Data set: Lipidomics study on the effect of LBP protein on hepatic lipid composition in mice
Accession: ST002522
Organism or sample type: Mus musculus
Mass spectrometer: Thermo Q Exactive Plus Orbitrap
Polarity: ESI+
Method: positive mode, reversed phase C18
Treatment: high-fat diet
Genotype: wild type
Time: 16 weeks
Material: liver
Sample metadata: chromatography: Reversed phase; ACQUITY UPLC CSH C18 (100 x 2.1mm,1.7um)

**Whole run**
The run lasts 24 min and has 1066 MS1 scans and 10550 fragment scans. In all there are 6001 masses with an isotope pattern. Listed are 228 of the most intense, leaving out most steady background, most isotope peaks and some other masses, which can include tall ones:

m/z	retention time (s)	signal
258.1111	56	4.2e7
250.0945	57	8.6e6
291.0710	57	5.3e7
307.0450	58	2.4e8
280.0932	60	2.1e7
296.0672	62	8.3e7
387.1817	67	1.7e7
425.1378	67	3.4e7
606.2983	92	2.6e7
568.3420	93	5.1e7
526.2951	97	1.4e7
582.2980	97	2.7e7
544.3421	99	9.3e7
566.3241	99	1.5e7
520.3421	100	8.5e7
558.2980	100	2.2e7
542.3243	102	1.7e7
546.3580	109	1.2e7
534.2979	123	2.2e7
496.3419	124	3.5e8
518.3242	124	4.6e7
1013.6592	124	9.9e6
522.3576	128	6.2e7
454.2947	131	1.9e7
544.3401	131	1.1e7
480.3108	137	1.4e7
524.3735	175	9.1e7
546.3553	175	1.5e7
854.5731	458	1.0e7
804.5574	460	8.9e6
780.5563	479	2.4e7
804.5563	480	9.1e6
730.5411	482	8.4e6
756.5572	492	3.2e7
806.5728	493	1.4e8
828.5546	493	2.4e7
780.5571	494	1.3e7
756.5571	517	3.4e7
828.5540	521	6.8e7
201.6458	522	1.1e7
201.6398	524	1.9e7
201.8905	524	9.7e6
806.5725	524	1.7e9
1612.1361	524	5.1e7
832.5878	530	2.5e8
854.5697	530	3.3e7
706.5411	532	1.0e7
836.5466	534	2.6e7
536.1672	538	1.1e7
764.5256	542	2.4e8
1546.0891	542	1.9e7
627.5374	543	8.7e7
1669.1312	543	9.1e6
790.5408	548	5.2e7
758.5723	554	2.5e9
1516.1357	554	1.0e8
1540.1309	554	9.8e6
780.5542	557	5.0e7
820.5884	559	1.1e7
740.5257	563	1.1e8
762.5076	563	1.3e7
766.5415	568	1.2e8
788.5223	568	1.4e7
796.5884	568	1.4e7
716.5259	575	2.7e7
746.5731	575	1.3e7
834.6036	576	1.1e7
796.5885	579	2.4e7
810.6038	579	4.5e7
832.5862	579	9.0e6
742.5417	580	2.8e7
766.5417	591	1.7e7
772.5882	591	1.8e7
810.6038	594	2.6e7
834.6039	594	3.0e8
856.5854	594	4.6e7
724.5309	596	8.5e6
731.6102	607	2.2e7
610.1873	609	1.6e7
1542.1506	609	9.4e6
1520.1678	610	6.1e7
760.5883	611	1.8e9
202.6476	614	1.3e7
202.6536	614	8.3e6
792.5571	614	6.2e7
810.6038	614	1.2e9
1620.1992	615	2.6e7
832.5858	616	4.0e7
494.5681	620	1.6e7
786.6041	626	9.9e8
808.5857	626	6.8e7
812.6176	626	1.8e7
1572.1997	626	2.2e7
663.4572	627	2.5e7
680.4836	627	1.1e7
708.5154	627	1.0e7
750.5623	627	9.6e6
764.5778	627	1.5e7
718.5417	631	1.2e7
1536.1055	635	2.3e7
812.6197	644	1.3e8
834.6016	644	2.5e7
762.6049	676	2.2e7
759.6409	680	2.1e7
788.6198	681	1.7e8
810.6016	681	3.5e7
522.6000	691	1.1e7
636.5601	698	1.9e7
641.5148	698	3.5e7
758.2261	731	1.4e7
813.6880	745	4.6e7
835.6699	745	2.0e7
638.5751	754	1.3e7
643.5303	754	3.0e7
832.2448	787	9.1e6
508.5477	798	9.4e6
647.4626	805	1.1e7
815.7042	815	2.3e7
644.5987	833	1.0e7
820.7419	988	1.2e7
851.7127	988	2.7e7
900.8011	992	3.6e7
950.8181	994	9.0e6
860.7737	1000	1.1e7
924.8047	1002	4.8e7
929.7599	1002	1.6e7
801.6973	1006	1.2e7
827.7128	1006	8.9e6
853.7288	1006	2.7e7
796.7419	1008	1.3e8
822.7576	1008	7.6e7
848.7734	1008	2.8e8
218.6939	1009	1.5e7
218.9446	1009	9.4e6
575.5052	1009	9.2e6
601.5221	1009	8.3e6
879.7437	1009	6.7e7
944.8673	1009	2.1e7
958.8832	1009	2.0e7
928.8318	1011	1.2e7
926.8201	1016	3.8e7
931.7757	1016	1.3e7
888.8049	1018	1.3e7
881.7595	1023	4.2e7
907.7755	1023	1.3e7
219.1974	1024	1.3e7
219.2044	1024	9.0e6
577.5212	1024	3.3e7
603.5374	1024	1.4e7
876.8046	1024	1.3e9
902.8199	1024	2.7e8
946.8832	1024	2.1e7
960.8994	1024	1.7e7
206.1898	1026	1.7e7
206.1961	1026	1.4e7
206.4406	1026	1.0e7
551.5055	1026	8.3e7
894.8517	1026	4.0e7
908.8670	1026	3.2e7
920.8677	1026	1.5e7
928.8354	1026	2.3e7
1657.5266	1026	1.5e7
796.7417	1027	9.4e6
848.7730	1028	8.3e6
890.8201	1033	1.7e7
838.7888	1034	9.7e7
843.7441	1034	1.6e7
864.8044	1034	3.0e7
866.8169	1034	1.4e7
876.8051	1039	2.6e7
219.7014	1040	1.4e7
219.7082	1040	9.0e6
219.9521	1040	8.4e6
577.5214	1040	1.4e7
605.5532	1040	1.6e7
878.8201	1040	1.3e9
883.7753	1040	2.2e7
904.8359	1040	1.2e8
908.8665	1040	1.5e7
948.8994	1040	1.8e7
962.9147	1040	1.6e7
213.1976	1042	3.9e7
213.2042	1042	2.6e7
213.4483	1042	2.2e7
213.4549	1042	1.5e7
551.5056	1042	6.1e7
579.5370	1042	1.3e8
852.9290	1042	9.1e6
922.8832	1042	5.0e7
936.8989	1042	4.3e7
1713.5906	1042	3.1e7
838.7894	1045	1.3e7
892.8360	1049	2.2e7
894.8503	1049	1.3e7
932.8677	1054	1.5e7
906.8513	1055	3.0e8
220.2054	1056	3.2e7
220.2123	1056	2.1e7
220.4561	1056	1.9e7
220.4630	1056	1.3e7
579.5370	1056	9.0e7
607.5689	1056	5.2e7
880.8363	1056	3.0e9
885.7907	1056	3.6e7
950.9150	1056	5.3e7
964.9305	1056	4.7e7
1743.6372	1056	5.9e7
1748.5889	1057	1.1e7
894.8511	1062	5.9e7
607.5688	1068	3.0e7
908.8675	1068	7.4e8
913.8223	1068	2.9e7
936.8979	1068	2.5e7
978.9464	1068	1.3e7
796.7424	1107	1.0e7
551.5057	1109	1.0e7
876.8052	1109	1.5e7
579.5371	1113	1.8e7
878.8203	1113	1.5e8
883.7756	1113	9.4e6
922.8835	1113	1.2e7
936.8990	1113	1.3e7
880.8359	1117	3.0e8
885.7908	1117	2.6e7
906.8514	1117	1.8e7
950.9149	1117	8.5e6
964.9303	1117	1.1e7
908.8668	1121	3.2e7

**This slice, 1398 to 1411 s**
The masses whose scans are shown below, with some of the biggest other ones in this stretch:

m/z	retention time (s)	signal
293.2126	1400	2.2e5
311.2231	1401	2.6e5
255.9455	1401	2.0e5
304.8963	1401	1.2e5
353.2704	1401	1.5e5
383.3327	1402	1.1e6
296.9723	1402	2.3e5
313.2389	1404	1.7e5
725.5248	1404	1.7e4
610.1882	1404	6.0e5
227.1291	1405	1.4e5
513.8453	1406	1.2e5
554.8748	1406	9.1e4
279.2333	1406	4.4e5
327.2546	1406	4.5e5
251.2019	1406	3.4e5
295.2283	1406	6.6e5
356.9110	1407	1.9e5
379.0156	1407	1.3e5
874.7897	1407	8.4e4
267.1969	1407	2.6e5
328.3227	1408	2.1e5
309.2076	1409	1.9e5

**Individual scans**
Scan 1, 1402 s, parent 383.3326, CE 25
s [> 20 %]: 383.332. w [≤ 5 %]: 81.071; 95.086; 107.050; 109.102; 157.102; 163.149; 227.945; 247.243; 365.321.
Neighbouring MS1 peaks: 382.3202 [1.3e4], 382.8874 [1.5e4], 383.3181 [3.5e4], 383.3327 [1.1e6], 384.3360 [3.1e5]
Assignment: Composition C27H43O+; not identified further. Likely class: Steroids and steroid derivatives.
Peak formulas, by exact mass: m/z 81.071 C6H9+; m/z 95.086 C7H11+; m/z 107.050 C7H7O+; m/z 109.102 C8H13+; m/z 157.102 C12H13+; m/z 163.149 C12H19+; m/z 383.332 precursor

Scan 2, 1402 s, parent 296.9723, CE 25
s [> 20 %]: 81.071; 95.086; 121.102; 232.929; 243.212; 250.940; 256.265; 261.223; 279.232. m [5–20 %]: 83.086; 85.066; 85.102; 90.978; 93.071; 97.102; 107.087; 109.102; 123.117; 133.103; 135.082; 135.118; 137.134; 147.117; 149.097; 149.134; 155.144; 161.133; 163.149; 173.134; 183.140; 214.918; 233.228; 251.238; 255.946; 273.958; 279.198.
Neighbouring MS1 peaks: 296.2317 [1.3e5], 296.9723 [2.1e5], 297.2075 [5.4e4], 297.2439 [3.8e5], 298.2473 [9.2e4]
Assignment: Small ions: 95.086 C7H11+, 93.071 C7H9+, 85.102 C6H13+, 85.066 C5H9O+, 83.086 C6H11+, 81.071 C6H9+. The spectrum may be mixed.

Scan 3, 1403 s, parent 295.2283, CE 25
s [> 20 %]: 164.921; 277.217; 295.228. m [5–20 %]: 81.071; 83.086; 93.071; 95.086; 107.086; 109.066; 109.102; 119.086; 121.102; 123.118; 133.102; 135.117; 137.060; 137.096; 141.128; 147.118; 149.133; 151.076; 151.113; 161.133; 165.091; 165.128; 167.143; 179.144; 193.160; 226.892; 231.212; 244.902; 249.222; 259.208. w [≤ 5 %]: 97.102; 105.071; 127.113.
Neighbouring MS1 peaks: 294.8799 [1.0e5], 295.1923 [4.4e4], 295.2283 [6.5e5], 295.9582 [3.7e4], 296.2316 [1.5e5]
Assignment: Composition C18H31O3+; not identified further.

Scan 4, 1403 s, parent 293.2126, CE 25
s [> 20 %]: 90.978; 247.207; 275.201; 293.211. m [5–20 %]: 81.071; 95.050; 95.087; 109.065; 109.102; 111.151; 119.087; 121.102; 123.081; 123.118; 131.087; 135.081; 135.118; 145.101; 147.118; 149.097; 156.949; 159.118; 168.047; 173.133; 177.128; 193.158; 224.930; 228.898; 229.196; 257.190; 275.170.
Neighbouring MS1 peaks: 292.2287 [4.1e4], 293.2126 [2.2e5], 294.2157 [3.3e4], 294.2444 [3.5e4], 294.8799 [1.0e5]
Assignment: Precursor loses CH2O2 to 247.207, CH2O2 + H2O to 229.196. Small ions: 173.133 C13H17+, 159.118 C12H15+, 149.097 C10H13O+, 147.118 C11H15+, 135.118 C10H15+, 131.087 C10H11+, 123.118 C9H15+, 123.081 C8H11O+, 121.102 C9H13+, 119.087 C9H11+, 109.102 C8H13+, 109.065 C7H9O+, 95.087 C7H11+, 95.050 C6H7O+, 81.071 C6H9+.

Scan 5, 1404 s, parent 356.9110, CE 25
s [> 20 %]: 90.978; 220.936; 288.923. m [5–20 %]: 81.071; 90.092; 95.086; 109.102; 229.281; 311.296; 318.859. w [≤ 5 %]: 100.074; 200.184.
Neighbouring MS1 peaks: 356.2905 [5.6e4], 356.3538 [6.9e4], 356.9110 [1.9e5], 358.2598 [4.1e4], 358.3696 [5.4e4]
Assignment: Small ions: 109.102 C8H13+, 95.086 C7H11+, 90.092 C4H12NO+, 81.071 C6H9+.

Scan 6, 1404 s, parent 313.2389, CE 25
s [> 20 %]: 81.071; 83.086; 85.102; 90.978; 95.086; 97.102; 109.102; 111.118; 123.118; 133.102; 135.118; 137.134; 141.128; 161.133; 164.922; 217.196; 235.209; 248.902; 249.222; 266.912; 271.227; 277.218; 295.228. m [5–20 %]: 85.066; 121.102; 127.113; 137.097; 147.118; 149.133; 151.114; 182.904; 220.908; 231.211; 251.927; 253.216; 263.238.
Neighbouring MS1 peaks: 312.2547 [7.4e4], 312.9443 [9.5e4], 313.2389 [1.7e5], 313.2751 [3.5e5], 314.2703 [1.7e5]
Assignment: Composition C18H33O4+; not identified further. The spectrum may be mixed.
Peak formulas, by exact mass: m/z 81.071 C6H9+; m/z 83.086 C6H11+; m/z 85.066 C5H9O+; m/z 85.102 C6H13+; m/z 95.086 C7H11+; m/z 97.102 C7H13+; m/z 109.102 C8H13+; m/z 111.118 C8H15+; m/z 121.102 C9H13+; m/z 123.118 C9H15+; m/z 127.113 C8H15O+; m/z 133.102 C10H13+; m/z 135.118 C10H15+; m/z 137.097 C9H13O+; m/z 137.134 C10H17+; m/z 141.128 C9H17O+; m/z 147.118 C11H15+; m/z 149.133 C11H17+; m/z 151.114 C10H15O+; m/z 161.133 C12H17+; m/z 217.196 C16H25+; m/z 277.218 C18H29O2+ loss of 2 H2O; m/z 295.228 C18H31O3+ loss of H2O

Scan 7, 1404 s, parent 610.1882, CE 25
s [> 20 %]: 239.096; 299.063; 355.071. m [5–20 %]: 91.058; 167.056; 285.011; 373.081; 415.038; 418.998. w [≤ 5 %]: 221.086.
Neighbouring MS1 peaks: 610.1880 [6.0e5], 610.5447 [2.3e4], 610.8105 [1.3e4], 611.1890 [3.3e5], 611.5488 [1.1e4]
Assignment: Likely siloxane background ion.

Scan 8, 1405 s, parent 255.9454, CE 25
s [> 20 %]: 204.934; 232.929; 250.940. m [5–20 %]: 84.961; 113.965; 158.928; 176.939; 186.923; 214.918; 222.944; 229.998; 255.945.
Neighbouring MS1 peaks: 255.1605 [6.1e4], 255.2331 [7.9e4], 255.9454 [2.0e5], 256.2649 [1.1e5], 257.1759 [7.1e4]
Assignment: Likely inorganic or metal-containing ion. The spectrum may be mixed.

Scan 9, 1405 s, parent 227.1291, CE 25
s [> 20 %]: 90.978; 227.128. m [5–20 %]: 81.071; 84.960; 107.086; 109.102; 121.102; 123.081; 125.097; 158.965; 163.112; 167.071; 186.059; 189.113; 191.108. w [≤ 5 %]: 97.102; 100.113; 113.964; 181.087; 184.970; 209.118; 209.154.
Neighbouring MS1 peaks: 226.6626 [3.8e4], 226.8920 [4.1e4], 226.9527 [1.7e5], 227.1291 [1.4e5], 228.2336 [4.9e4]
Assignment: Tentative composition C12H19O4+. Possibly formed in the source. Some main peaks are unassigned, so the spectrum may be mixed. The spectrum may be mixed.

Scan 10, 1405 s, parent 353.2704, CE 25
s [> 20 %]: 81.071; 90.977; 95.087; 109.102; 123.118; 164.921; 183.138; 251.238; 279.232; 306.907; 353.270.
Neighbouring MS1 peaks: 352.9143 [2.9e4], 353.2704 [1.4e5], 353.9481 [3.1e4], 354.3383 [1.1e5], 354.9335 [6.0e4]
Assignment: Composition C21H37O4+; not identified further. A better scan would help confirm this.

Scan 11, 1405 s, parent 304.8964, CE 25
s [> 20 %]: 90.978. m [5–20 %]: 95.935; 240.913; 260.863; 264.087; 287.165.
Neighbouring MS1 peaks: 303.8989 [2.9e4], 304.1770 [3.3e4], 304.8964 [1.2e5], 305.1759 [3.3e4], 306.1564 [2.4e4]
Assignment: Likely inorganic or metal-containing ion. A better scan would help confirm this.

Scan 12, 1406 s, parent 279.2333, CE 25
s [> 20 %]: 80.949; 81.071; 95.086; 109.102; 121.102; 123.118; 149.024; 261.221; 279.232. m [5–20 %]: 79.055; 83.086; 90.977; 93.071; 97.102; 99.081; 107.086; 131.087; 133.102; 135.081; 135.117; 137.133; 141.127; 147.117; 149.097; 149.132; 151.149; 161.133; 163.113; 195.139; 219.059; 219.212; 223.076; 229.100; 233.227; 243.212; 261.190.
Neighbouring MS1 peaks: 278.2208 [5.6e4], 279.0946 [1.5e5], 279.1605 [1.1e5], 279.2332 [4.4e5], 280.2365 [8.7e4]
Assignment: Composition C18H31O2+; not identified further. Likely class: Fatty Acyls.
Peak formulas, by exact mass: m/z 79.055 C6H7+; m/z 81.071 C6H9+; m/z 83.086 C6H11+; m/z 93.071 C7H9+; m/z 95.086 C7H11+; m/z 97.102 C7H13+; m/z 99.081 C6H11O+; m/z 107.086 C8H11+; m/z 109.102 C8H13+; m/z 121.102 C9H13+; m/z 123.118 C9H15+; m/z 131.087 C10H11+; m/z 133.102 C10H13+; m/z 135.081 C9H11O+; m/z 135.117 C10H15+; m/z 137.133 C10H17+; m/z 147.117 C11H15+; m/z 149.097 C10H13O+; m/z 151.149 C11H19+; m/z 161.133 C12H17+; m/z 163.113 C11H15O+; m/z 195.139 C12H19O2+ loss of C6H12; m/z 219.212 C16H27+ loss of C2H4O2; m/z 243.212 C18H27+ loss of 2 H2O; m/z 279.232 precursor

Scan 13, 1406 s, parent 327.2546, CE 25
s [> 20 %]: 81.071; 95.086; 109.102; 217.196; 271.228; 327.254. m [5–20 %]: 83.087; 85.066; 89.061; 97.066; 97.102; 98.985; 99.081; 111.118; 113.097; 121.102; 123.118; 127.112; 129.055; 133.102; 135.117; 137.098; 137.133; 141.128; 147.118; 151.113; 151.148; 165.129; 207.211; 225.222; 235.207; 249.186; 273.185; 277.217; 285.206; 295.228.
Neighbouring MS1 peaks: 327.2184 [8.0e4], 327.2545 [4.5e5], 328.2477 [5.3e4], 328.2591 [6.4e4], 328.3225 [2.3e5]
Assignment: Composition C19H35O4+; not identified further.
Peak formulas, by exact mass: m/z 81.071 C6H9+; m/z 83.087 C6H11+; m/z 85.066 C5H9O+; m/z 95.086 C7H11+; m/z 97.066 C6H9O+; m/z 97.102 C7H13+; m/z 99.081 C6H11O+; m/z 109.102 C8H13+; m/z 111.118 C8H15+; m/z 113.097 C7H13O+; m/z 121.102 C9H13+; m/z 123.118 C9H15+; m/z 127.112 C8H15O+; m/z 129.055 C6H9O3+; m/z 133.102 C10H13+; m/z 135.117 C10H15+; m/z 137.098 C9H13O+; m/z 137.133 C10H17+; m/z 141.128 C9H17O+; m/z 147.118 C11H15+; m/z 151.113 C10H15O+; m/z 165.129 C11H17O+; m/z 235.207 C16H27O+ loss of C3H8O3; m/z 249.186 C16H25O2+; m/z 271.228 C16H31O3+ loss of C3H4O; m/z 327.254 precursor

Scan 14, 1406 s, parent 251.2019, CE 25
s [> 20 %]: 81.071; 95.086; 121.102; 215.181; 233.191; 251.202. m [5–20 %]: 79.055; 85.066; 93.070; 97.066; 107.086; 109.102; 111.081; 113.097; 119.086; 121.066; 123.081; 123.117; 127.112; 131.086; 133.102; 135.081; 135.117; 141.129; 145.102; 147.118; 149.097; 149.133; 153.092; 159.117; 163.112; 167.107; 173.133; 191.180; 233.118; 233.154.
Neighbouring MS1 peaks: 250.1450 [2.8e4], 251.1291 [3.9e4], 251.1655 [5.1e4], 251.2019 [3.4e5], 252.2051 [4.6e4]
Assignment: Composition C16H27O2+; not identified further.
Peak formulas, by exact mass: m/z 79.055 C6H7+; m/z 81.071 C6H9+; m/z 85.066 C5H9O+; m/z 93.070 C7H9+; m/z 95.086 C7H11+; m/z 97.066 C6H9O+; m/z 107.086 C8H11+; m/z 109.102 C8H13+; m/z 111.081 C7H11O+; m/z 113.097 C7H13O+; m/z 119.086 C9H11+; m/z 121.066 C8H9O+; m/z 121.102 C9H13+; m/z 123.081 C8H11O+; m/z 123.117 C9H15+; m/z 127.112 C8H15O+; m/z 131.086 C10H11+; m/z 133.102 C10H13+; m/z 135.081 C9H11O+; m/z 135.117 C10H15+; m/z 141.129 C9H17O+; m/z 147.118 C11H15+; m/z 149.097 C10H13O+; m/z 149.133 C11H17+; m/z 153.092 C9H13O2+ loss of C7H14; m/z 163.112 C11H15O+ loss of C5H12O; m/z 167.107 C10H15O2+ loss of C6H12; m/z 173.133 C13H17+; m/z 215.181 C16H23+ loss of 2 H2O; m/z 251.202 precursor

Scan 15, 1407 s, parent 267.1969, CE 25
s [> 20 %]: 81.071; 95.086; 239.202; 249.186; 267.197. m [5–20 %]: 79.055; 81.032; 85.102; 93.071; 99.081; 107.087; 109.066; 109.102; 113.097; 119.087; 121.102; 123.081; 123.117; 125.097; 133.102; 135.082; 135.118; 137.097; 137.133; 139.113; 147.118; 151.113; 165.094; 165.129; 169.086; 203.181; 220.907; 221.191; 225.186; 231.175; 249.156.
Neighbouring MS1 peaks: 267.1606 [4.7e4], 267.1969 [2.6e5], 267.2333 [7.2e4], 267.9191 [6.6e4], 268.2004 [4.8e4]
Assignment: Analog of FA 18:2;O; mass difference -30.0470, -C2H6. Likely C16H26O3, observed as [M+H]+. The scaffold is a hypothesis.
Peak formulas, by exact mass: m/z 79.055 C6H7+; m/z 81.071 C6H9+; m/z 93.071 C7H9+; m/z 95.086 C7H11+; m/z 99.081 C6H11O+; m/z 107.087 C8H11+; m/z 109.066 C7H9O+; m/z 109.102 C8H13+; m/z 119.087 C9H11+; m/z 121.102 C9H13+; m/z 123.081 C8H11O+; m/z 123.117 C9H15+; m/z 133.102 C10H13+; m/z 135.082 C9H11O+; m/z 135.118 C10H15+; m/z 137.097 C9H13O+; m/z 137.133 C10H17+; m/z 139.113 C9H15O+; m/z 147.118 C11H15+; m/z 151.113 C10H15O+; m/z 165.129 C11H17O+; m/z 203.181 C15H23+ loss of CH2O2 + H2O; m/z 221.191 C15H25O+ loss of CH2O2; m/z 249.186 C16H25O2+ loss of H2O; m/z 267.197 precursor

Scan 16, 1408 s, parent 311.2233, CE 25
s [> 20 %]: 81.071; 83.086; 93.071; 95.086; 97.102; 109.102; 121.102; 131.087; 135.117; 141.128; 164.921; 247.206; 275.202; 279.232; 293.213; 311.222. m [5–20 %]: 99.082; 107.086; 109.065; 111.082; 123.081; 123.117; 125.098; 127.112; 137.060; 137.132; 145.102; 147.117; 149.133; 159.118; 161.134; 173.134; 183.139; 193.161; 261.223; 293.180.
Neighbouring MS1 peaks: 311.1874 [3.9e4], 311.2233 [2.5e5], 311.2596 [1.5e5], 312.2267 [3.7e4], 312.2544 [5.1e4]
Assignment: Composition C18H31O4+; not identified further.
Peak formulas, by exact mass: m/z 81.071 C6H9+; m/z 83.086 C6H11+; m/z 93.071 C7H9+; m/z 95.086 C7H11+; m/z 97.102 C7H13+; m/z 99.082 C6H11O+; m/z 107.086 C8H11+; m/z 109.065 C7H9O+; m/z 109.102 C8H13+; m/z 111.082 C7H11O+; m/z 121.102 C9H13+; m/z 123.081 C8H11O+; m/z 123.117 C9H15+; m/z 125.098 C8H13O+; m/z 127.112 C8H15O+; m/z 131.087 C10H11+; m/z 135.117 C10H15+; m/z 137.060 C8H9O2+; m/z 141.128 C9H17O+; m/z 145.102 C11H13+; m/z 147.117 C11H15+; m/z 159.118 C12H15+; m/z 161.134 C12H17+; m/z 183.139 C11H19O2+; m/z 193.161 C13H21O+; m/z 275.202 C18H27O2+ loss of 2 H2O; m/z 293.213 C18H29O3+ loss of H2O; m/z 311.222 precursor

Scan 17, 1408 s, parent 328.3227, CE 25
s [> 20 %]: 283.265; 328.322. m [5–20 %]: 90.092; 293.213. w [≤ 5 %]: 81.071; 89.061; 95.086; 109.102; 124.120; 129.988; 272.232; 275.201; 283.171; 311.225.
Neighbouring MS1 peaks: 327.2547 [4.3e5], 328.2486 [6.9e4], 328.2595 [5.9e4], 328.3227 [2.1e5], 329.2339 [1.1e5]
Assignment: Composition C20H42NO2+; not identified further.
Peak formulas, by exact mass: m/z 81.071 C6H9+; m/z 90.092 C4H12NO+; m/z 95.086 C7H11+; m/z 109.102 C8H13+; m/z 283.265 C18H35O2+ loss of C2H7N; m/z 328.322 precursor
Chance of each structure for C20H41NO2 [M+H]+: 2-(dimethylamino)ethyl hexadecanoate, CCCCCCCCCCCCCCCC(=O)OCCN(C)C (25%); 1-(dimethylamino)ethyl hexadecanoate, CCCCCCCCCCCCCCCC(=O)OC(C)N(C)C (7%); N-ethyl-N-(2-hydroxyethyl)hexadecanamide, CCCCCCCCCCCCCCCC(=O)N(CC)CCO (6%); other (62%)

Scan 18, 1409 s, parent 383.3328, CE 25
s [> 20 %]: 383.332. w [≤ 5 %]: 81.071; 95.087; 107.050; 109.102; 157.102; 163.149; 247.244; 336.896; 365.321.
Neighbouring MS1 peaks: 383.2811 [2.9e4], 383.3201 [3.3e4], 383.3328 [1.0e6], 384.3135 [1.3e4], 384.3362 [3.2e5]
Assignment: Composition C27H43O+; not identified further. Likely class: Steroids and steroid derivatives.
Peak formulas, by exact mass: m/z 81.071 C6H9+; m/z 95.087 C7H11+; m/z 107.050 C7H7O+; m/z 109.102 C8H13+; m/z 157.102 C12H13+; m/z 163.149 C12H19+; m/z 247.244 C18H31+; m/z 383.332 precursor

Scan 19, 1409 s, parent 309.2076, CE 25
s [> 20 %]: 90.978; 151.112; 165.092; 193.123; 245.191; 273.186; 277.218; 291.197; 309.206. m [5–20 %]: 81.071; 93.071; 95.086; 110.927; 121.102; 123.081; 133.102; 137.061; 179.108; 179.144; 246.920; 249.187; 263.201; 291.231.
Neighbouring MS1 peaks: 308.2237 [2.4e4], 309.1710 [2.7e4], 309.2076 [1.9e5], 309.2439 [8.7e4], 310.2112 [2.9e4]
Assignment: Composition C18H29O4+; not identified further.
Peak formulas, by exact mass: m/z 81.071 C6H9+; m/z 93.071 C7H9+; m/z 95.086 C7H11+; m/z 121.102 C9H13+; m/z 123.081 C8H11O+; m/z 133.102 C10H13+; m/z 137.061 C8H9O2+; m/z 151.112 C10H15O+; m/z 165.092 C10H13O2+; m/z 179.108 C11H15O2+; m/z 179.144 C12H19O+; m/z 193.123 C12H17O2+; m/z 245.191 C17H25O+ loss of CH2O2 + H2O; m/z 249.187 C16H25O2+ loss of C2H4O2; m/z 291.197 C18H27O3+ loss of H2O; m/z 309.206 precursor

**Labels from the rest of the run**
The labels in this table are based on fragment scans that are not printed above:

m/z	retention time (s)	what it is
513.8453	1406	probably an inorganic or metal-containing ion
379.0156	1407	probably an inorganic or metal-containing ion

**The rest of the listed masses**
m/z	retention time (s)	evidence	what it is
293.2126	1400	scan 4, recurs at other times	no label (perhaps background, or a peak's tail)
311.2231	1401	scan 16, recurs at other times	C18H31O4+ (perhaps background, or a peak's tail)
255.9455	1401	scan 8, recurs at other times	probably an inorganic or metal-containing ion (perhaps background, or a peak's tail)
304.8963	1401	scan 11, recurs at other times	probably an inorganic or metal-containing ion (perhaps background, or a peak's tail)
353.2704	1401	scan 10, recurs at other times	probably C21H37O4+ (perhaps background, or a peak's tail)
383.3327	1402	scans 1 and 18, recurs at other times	C27H43O+ (perhaps background, or a peak's tail)
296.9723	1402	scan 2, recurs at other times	no label (perhaps background, or a peak's tail)
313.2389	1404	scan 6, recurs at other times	C18H33O4+ (the spectrum may be mixed) (perhaps background, or a peak's tail)
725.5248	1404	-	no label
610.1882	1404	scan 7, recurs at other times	probably a siloxane background ion (perhaps background, or a peak's tail)
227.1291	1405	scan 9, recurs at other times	tentatively C12H19O4+ (the spectrum may be mixed) (perhaps background, or a peak's tail)
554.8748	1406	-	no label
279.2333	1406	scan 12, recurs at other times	C18H31O2+ (perhaps background, or a peak's tail)
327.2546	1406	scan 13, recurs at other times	C19H35O4+ (perhaps background, or a peak's tail)
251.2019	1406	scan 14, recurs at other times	C16H27O2+ (perhaps background, or a peak's tail)
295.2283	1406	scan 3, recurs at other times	probably C18H31O3+ (perhaps background, or a peak's tail)
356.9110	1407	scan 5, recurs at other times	no label (perhaps background, or a peak's tail)
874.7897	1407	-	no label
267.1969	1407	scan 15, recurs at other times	probably C16H26O3 [M+H]+ (perhaps background, or a peak's tail)
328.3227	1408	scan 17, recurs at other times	C20H42NO2+ (perhaps background, or a peak's tail)
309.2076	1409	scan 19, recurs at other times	C18H29O4+ (perhaps background, or a peak's tail)